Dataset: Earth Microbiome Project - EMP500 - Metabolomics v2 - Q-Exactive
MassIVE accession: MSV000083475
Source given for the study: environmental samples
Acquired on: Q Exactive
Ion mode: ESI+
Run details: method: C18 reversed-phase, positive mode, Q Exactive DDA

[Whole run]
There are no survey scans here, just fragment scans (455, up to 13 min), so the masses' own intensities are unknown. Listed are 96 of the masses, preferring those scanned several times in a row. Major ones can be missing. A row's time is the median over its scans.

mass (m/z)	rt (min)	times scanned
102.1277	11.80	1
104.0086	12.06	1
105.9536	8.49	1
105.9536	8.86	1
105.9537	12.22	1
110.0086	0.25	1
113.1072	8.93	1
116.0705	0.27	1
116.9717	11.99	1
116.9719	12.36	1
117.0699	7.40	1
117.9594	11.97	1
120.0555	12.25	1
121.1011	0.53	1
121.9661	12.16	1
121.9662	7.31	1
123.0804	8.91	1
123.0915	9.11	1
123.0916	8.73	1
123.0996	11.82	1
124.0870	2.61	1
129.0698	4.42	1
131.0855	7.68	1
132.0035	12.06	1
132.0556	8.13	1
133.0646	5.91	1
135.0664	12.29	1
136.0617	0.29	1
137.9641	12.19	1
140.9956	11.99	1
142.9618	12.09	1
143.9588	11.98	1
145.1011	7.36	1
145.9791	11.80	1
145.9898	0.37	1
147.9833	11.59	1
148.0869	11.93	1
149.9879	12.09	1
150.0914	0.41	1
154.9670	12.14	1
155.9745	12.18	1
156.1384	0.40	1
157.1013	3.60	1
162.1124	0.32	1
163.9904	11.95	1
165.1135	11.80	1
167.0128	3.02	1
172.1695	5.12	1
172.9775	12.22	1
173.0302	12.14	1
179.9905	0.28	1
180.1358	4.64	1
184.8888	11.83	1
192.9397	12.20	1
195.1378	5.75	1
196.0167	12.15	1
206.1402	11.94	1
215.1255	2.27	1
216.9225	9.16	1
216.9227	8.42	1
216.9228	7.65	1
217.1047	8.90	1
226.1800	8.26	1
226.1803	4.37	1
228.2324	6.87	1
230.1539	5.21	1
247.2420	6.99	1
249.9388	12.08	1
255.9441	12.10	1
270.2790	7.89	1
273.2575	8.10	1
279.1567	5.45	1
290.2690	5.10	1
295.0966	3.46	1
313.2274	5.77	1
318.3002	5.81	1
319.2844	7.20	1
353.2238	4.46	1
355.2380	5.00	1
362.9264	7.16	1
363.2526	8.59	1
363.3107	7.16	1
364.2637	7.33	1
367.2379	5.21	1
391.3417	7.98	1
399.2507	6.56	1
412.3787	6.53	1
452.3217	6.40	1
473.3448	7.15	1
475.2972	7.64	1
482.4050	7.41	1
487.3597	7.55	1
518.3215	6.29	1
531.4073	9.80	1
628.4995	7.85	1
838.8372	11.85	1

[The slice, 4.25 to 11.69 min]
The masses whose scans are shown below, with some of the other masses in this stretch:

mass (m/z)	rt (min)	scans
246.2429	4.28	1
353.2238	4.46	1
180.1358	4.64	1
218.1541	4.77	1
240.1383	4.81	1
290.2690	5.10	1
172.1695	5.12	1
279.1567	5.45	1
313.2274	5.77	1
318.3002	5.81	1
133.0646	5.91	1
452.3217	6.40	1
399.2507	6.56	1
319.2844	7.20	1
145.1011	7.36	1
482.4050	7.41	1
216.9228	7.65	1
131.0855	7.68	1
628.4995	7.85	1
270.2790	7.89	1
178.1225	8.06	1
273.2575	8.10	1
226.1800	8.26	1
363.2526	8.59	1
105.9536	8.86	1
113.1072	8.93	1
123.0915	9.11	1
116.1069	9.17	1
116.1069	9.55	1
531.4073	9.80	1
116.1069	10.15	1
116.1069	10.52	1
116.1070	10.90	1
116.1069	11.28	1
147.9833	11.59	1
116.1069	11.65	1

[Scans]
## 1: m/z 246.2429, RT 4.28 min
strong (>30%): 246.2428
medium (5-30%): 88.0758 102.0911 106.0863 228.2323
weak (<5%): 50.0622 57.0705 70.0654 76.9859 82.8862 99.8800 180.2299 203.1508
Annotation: Ion formula C14H32NO2+; adduct and structure open. (p = 1.00).
Peak assignments:
57.0705 = C4H9+
228.2323 = C14H30NO+
246.2428 = C14H32NO2+ precursor

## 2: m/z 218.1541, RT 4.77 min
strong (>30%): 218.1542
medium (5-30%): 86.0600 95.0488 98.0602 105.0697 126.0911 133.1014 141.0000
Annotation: Likely formula C14H19NO ([M+H]+, ion C14H20NO+). (p = 0.96). Likely class: Benzene and substituted derivatives.
Possible structures for C14H19NO [M+H]+ (probability):
35% 1-[3-(4-methylphenyl)propyl]pyrrolidin-2-one, Cc1ccc(CCCN2CCCC2=O)cc1
3% Cc1cccc(CCCN2CCCC2=O)c1 (in silico)
62% something else
Peak assignments:
86.0600 = C4H8NO+
95.0488 = C6H7O+
98.0602 = C5H8NO+
105.0697 = C8H9+
126.0911 = C7H12NO+
133.1014 = C10H13+
218.1542 = C14H20NO+ precursor

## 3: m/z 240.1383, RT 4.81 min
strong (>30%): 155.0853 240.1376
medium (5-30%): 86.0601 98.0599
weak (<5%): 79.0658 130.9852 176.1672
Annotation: Likely formula C16H17NO ([M+H]+, ion C16H18NO+). (p = 0.75).
Possible structures for C16H17NO [M+H]+ (probability):
20% 1-(2-naphthalen-1-ylethyl)pyrrolidin-2-one, O=C1CCCN1CCc1cccc2ccccc12
17% 1-(2-naphthalen-2-ylethyl)pyrrolidin-2-one, O=C1CCCN1CCc1ccc2ccccc2c1
63% something else
Peak assignments:
86.0601 = C4H8NO+
98.0599 = C5H8NO+
155.0853 = C12H11+
240.1376 = C16H18NO+ precursor

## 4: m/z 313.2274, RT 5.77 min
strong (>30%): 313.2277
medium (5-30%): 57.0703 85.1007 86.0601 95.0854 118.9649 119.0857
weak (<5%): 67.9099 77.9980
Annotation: Best ion formula, uncertain: C20H29N2O+. (p = 0.71).
Peak assignments:
57.0703 = C4H9+
77.9980 = C4NO+
85.1007 = C6H13+
86.0601 = C4H8NO+
95.0854 = C7H11+
119.0857 = C9H11+
313.2277 = C20H29N2O+ precursor

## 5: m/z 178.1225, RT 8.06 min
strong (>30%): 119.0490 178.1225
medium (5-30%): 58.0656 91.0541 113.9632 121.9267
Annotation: Ion formula C11H16NO+; adduct and structure open. (p = 1.00).
Possible structures for C11H16NO [M]+ (probability):
34% (3-formylphenyl)methyl-trimethylazanium, C[N+](C)(C)Cc1cccc(C=O)c1
27% (2-formylphenyl)methyl-trimethylazanium, C[N+](C)(C)Cc1ccccc1C=O
16% trimethyl(phenacyl)azanium, C[N+](C)(C)CC(=O)c1ccccc1
4% (4-formylphenyl)methyl-trimethylazanium, C[N+](C)(C)Cc1ccc(C=O)cc1
19% something else
Peak assignments:
58.0656 = C3H8N+
91.0541 = C7H7+
119.0490 = C8H7O+
178.1225 = C11H16NO+ precursor

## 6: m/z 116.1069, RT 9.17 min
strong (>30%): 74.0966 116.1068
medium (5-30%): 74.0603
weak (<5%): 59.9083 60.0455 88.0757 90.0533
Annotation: Ion formula C6H14NO+; adduct and structure open. (p = 1.00).
Peak assignments:
74.0603 = C3H8NO+
74.0966 = C4H12N+
116.1068 = C6H14NO+ precursor

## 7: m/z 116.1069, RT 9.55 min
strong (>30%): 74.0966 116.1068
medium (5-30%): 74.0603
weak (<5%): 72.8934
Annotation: Ion formula C6H14NO+; adduct and structure open. (p = 0.99).
Peak assignments:
74.0603 = C3H8NO+
74.0966 = C4H12N+
116.1068 = C6H14NO+ precursor

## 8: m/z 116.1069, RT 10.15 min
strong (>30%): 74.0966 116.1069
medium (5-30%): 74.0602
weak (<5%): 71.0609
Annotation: Ion formula C6H14NO+; adduct and structure open. (p = 1.00). Likely class: Carboxylic acids and derivatives.
Peak assignments:
74.0602 = C3H8NO+
74.0966 = C4H12N+
116.1069 = C6H14NO+ precursor

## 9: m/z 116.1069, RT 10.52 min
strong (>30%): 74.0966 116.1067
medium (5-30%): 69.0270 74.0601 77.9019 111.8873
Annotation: Ion formula C6H14NO+; adduct and structure open. (p = 1.00).
Peak assignments:
74.0601 = C3H8NO+
74.0966 = C4H12N+
116.1067 = C6H14NO+ precursor

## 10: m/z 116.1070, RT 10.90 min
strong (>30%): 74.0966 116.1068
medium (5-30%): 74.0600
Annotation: Ion formula C6H14NO+; adduct and structure open. (p = 1.00).
Peak assignments:
74.0600 = C3H8NO+
74.0966 = C4H12N+
116.1068 = C6H14NO+ precursor

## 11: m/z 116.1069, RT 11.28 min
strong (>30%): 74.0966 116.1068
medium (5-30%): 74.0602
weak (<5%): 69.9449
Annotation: Ion formula C6H14NO+; adduct and structure open. (p = 1.00).
Peak assignments:
74.0602 = C3H8NO+
74.0966 = C4H12N+
116.1068 = C6H14NO+ precursor

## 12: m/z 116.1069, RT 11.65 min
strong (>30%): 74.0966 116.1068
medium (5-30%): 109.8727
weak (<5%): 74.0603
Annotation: Ion formula C6H14NO+; adduct and structure open. (p = 0.99).
Peak assignments:
74.0603 = C3H8NO+
74.0966 = C4H12N+
116.1068 = C6H14NO+ precursor

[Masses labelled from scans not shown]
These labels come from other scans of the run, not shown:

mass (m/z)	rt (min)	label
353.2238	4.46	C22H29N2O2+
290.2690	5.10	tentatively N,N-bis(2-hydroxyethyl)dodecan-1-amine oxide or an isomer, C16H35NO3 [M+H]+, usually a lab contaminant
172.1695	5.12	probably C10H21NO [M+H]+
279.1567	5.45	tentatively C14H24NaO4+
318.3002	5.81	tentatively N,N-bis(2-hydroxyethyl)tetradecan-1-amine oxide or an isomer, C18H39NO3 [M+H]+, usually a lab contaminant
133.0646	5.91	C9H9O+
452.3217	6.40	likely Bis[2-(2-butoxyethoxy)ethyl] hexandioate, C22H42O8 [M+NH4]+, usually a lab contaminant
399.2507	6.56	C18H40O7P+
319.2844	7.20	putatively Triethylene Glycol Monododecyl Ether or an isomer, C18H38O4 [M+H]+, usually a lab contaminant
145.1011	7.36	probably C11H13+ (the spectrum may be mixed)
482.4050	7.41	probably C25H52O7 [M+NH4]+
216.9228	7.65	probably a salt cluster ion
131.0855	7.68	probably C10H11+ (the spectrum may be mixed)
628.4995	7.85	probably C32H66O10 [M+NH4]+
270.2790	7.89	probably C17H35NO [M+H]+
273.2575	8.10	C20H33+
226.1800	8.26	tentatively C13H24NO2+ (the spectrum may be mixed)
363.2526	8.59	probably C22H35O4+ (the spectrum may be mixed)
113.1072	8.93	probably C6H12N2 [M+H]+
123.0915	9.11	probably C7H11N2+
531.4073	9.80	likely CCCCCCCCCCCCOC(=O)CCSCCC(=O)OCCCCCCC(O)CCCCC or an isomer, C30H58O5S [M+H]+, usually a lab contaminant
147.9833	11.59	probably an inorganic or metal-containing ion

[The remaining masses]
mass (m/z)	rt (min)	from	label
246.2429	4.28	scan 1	C14H32NO2+
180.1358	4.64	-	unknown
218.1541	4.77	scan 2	probably C14H19NO [M+H]+
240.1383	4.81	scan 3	probably C16H17NO [M+H]+
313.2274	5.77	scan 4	tentatively C20H29N2O+
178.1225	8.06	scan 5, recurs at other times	C11H16NO+ (perhaps background, or a peak's tail)
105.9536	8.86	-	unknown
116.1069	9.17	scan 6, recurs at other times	C6H14NO+ (perhaps background, or a peak's tail)
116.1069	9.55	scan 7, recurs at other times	C6H14NO+ (perhaps background, or a peak's tail)
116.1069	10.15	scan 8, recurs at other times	C6H14NO+ (perhaps background, or a peak's tail)
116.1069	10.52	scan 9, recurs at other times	C6H14NO+ (perhaps background, or a peak's tail)
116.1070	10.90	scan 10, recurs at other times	C6H14NO+ (perhaps background, or a peak's tail)
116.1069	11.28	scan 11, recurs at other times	C6H14NO+ (perhaps background, or a peak's tail)
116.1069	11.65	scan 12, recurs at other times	C6H14NO+ (perhaps background, or a peak's tail)